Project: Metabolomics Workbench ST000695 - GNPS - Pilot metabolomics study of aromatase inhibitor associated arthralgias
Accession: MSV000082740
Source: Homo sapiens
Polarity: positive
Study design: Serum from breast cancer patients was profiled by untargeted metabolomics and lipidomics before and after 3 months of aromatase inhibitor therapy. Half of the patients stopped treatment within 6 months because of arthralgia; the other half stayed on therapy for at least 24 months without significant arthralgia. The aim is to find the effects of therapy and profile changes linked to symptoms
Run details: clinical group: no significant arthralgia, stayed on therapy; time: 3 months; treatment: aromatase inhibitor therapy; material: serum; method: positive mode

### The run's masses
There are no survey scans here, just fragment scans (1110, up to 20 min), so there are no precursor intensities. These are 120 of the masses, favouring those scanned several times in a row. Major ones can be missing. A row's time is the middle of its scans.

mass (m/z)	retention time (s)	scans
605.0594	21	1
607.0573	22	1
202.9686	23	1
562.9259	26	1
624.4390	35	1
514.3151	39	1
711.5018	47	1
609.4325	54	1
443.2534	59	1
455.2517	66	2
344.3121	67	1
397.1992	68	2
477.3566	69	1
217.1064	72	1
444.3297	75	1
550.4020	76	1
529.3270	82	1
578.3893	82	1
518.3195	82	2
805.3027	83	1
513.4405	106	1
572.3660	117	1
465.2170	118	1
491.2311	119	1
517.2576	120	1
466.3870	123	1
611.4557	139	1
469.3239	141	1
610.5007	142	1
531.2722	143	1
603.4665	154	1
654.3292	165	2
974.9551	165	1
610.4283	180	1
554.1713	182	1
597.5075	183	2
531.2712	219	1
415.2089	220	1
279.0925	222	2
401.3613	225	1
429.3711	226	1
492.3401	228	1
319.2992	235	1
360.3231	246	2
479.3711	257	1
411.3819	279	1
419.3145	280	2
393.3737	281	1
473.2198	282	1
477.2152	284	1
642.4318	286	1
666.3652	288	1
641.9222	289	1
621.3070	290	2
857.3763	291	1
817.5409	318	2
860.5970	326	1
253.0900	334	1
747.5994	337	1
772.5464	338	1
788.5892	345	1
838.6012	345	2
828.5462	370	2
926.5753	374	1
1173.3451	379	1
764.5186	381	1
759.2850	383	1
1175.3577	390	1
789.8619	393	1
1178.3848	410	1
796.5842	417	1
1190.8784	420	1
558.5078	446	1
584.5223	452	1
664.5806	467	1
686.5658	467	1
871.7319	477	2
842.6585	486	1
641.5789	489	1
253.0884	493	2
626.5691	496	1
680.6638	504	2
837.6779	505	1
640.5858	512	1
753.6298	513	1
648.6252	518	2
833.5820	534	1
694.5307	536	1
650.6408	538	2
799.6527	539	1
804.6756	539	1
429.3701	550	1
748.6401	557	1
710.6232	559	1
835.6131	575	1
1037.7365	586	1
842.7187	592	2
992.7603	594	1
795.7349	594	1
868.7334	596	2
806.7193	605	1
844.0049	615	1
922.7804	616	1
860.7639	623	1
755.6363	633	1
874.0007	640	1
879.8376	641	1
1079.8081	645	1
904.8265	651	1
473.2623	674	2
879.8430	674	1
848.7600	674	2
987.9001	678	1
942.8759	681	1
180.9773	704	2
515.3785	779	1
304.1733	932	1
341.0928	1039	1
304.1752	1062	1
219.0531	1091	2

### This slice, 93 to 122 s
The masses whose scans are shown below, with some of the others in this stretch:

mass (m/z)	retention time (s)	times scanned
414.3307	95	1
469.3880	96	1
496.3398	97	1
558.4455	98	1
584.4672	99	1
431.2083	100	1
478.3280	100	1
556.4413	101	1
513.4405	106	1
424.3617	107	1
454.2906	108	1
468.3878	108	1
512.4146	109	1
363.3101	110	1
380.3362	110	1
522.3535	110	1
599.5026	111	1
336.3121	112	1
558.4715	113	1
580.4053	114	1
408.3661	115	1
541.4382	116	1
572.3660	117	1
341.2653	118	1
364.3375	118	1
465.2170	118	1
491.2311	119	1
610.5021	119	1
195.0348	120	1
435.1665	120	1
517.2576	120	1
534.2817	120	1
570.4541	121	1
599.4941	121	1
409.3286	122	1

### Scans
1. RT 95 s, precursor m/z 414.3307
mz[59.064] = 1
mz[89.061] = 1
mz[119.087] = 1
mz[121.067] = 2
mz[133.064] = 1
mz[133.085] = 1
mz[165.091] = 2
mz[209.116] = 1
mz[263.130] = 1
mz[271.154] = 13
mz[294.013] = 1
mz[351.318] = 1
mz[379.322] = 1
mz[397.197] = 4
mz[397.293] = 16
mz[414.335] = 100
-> Tentative formulas, best first: C22H44N3O4+ 0.20.

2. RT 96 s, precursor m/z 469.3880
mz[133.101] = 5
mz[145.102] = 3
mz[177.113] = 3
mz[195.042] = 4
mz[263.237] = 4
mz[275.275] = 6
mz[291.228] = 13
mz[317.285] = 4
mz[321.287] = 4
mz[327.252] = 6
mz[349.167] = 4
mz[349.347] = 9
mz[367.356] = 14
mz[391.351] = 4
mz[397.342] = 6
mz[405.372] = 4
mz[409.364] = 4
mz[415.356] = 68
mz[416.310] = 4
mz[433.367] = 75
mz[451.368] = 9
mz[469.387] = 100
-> C28H53O5+; most likely C28H52O5 as [M+H]+. No structure assigned.
Annotated peaks:
133.101 C10H13+
145.102 C11H13+
263.237 C18H31O+
275.275 C20H35+ loss of C8H18O5
327.252 C19H35O4+ loss of C9H18O
349.347 C24H45O+ loss of C4H8O4
367.356 C24H47O2+ loss of C4H6O3
405.372 C27H49O2+ loss of CH2O2 + H2O
415.356 C28H47O2+ loss of 3 H2O
433.367 C28H49O3+ loss of 2 H2O
469.387 C28H53O5+ precursor

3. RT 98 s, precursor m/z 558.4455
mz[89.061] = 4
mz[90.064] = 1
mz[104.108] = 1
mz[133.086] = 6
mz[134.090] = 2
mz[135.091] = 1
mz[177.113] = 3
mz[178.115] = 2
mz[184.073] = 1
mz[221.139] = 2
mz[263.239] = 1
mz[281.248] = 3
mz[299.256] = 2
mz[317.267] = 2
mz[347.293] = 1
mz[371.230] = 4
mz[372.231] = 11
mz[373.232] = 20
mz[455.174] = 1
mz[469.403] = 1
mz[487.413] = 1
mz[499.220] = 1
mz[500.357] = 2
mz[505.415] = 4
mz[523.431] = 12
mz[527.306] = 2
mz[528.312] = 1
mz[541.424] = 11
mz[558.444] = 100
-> Composition C28H62NO9+; not identified further. The selected precursor is its M+2 isotope peak.

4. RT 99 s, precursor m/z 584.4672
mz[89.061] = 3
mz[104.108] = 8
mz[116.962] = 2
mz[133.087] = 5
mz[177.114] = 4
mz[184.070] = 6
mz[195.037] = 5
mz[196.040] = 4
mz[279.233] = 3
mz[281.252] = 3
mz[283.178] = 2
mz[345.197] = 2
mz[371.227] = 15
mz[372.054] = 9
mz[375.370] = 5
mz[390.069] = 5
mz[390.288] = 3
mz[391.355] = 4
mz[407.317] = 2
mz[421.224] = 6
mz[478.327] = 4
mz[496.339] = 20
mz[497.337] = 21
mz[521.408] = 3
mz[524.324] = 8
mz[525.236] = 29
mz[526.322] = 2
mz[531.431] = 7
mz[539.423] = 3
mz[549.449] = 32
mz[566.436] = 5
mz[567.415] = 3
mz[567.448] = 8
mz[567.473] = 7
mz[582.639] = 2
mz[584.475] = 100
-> Small ions: 133.087 C6H13O3+, 104.108 C5H14NO+, 89.061 C4H9O2+. Commonly read as 133.087 (polyethylene glycol unit), 104.108 (choline), though other structures fit.

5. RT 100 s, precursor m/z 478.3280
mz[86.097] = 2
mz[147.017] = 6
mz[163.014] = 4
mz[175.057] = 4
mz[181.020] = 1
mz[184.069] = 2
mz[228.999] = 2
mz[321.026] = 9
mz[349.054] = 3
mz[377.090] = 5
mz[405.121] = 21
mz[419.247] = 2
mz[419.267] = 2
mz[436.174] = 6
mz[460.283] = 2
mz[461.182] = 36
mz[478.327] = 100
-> Ion formula probably C24H49NO6P+. This ion alone may not settle the call.

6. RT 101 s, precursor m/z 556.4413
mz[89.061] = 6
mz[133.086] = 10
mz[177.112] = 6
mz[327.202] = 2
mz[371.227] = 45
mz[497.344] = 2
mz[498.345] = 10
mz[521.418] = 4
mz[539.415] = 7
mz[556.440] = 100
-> Tentatively Octaethylene glycol monododecyl ether, CCCCCCCCCCCCOCCOCCOCCOCCOCCOCCOCCOCCO or a related isomer (C28H58O9, [M+NH4]+). Likely class: Organooxygen compounds.
Annotated peaks:
89.061 C4H9O2+
133.086 C6H13O3+
177.112 C8H17O4+
327.202 C14H31O8+
371.227 C16H35O9+ loss of C12H27N
539.415 C28H59O9+ loss of NH3
556.440 C28H62NO9+ precursor

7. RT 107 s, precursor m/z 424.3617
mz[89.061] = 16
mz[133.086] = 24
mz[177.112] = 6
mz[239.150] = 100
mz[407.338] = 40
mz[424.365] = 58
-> Likely Laureth-5, CCCCCCCCCCCCOCCOCCOCCOCCOCCO or a close isomer (C22H46O6, [M+NH4]+). Likely class: Organooxygen compounds.
Annotated peaks:
239.150 C10H23O6+ loss of C12H27N
407.338 C22H47O6+ loss of NH3
424.365 C22H50NO6+ precursor

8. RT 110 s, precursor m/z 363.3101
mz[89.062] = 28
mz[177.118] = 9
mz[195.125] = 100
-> Ion formula probably C20H43O5+. A better scan would help confirm this. Much of the strong signal is not assigned to this ion.

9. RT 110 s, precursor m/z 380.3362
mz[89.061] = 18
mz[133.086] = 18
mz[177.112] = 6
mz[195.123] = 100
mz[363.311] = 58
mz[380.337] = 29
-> Likely 3,6,9,12-Tetraoxatetracosan-1-ol, CCCCCCCCCCCCOCCOCCOCCOCCO or a close isomer (C20H42O5, [M+NH4]+). Likely class: Organooxygen compounds.
Annotated peaks:
195.123 C8H19O5+ loss of C12H27N
363.311 C20H43O5+ loss of NH3
380.337 C20H46NO5+ precursor

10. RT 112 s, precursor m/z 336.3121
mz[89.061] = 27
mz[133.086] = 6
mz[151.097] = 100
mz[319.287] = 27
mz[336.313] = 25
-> Losses from the precursor: NH3 to 319.287. Small ions: 89.061 C4H9O2+. Commonly read as 89.061 (polyethylene glycol unit), though other structures fit.

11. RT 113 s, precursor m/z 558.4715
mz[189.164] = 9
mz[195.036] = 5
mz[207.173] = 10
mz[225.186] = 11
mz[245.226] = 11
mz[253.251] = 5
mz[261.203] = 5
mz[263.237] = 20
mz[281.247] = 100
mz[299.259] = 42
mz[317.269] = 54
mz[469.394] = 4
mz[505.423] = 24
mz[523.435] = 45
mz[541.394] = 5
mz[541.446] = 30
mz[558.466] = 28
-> Ion formula probably C32H64NO6+.
Annotated peaks:
189.164 C14H21+
207.173 C14H23O+
225.186 C14H25O2+
245.226 C18H29+
263.237 C18H31O+
281.247 C18H33O2+
299.259 C18H35O3+
317.269 C18H37O4+
505.423 C32H57O4+ loss of 2 H2O + NH3
523.435 C32H59O5+ loss of H2O + NH3
541.446 C32H61O6+ loss of NH3

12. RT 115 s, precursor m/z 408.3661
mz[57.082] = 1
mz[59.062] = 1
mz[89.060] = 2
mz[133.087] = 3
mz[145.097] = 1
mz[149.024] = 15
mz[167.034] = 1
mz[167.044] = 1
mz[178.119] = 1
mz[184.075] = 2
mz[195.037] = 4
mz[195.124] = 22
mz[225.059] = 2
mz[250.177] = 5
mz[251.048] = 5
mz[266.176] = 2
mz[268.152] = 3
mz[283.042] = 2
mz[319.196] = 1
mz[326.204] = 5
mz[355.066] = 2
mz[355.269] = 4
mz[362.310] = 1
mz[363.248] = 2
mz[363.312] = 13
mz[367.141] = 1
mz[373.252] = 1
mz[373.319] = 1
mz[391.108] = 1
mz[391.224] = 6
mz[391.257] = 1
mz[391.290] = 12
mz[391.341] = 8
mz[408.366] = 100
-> Tentatively 2-[2-[2-(2-tetradecoxyethoxy)ethoxy]ethoxy]ethanol, CCCCCCCCCCCCCCOCCOCCOCCOCCO or a related isomer (C22H46O5, [M+NH4]+).

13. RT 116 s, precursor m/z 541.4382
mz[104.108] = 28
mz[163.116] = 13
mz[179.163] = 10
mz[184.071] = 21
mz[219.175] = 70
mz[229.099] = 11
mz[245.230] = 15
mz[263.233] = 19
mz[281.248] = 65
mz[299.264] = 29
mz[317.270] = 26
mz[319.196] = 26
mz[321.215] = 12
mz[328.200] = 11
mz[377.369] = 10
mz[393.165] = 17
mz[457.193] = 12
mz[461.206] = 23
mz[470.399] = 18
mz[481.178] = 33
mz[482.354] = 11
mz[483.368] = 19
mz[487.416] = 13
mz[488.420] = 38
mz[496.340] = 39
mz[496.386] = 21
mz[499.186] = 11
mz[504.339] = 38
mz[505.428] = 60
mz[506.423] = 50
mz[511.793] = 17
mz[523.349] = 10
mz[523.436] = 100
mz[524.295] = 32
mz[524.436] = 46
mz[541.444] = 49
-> Losses from the precursor: C2H7N to 496.386. Small ions: 104.108 C5H14NO+. Commonly read as 104.108 (choline), though other structures fit.

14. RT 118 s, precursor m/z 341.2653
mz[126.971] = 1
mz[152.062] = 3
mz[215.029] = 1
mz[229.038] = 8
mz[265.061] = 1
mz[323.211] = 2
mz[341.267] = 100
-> Ion formula probably C18H38NaO4+. This ion alone may not settle the call.

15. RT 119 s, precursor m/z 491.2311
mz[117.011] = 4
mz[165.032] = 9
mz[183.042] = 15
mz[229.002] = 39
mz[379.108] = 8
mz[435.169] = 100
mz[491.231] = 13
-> Ion formula probably C23H41O7P2+. Likely class: Benzene and substituted derivatives.
Annotated peaks:
165.032 C5H10O4P+
229.002 C5H11O6P2+
379.108 C15H25O7P2+ loss of C8H16
435.169 C19H33O7P2+ loss of C4H8
491.231 C23H41O7P2+ precursor

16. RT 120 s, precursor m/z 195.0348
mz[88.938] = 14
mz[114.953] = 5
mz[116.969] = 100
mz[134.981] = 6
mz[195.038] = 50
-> Reads as inorganic or metal-containing ion.

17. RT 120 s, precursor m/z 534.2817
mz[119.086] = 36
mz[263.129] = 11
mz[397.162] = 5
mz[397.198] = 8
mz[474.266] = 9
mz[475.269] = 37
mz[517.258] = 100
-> Tentative formulas, best first: C24H44N3O8S+ 0.32. Losses from the precursor: NH3 to 517.258. Small ions: 119.086 C9H11+.

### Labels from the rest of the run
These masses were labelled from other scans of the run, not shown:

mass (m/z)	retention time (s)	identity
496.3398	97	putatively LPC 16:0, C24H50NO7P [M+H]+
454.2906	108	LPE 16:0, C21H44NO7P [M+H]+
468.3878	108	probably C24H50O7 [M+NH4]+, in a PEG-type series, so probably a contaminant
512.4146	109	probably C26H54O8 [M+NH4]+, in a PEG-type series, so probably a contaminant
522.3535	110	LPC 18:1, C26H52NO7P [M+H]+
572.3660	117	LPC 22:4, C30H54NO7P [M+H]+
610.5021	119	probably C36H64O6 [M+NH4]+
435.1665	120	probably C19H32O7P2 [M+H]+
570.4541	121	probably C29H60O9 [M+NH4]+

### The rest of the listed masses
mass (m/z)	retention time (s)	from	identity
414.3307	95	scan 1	unknown
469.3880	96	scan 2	probably C28H52O5 [M+H]+
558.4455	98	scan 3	perhaps an isotope peak of C28H62NO9+
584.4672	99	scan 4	unknown
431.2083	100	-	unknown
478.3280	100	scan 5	tentatively C24H49NO6P+
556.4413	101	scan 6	tentatively Octaethylene glycol monododecyl ether or an isomer, C28H58O9 [M+NH4]+, usually a lab contaminant
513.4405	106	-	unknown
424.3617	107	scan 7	likely Laureth-5 or an isomer, C22H46O6 [M+NH4]+, usually a lab contaminant
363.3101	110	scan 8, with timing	probably [M+H]+ of the molecule that gives 380.3362 (likely 3,6,9,12-Tetraoxatetracosan-1-ol or an isomer), usually a lab contaminant
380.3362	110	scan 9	likely 3,6,9,12-Tetraoxatetracosan-1-ol or an isomer, C20H42O5 [M+NH4]+, usually a lab contaminant
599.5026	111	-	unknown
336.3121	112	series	likely a PEG-type polymer or detergent, in a series with steps of C2H4O
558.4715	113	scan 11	tentatively C32H64NO6+
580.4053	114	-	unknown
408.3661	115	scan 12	tentatively 2-[2-[2-(2-tetradecoxyethoxy)ethoxy]ethoxy]ethanol or an isomer, C22H46O5 [M+NH4]+, usually a lab contaminant
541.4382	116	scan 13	unknown
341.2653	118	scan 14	tentatively C18H38NaO4+
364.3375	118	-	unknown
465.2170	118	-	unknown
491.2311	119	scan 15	tentatively C23H41O7P2+
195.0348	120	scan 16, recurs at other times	probably an inorganic or metal-containing ion (perhaps background, or a peak's tail)
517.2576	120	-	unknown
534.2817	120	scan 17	unknown
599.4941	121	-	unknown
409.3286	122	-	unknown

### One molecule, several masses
- At 110 s, 2 masses probably come from one molecule, likely 3,6,9,12-Tetraoxatetracosan-1-ol or an isomer (C20H42O5), usually a lab contaminant: 380.3362 [M+NH4]+ and 363.3101 [M+H]+.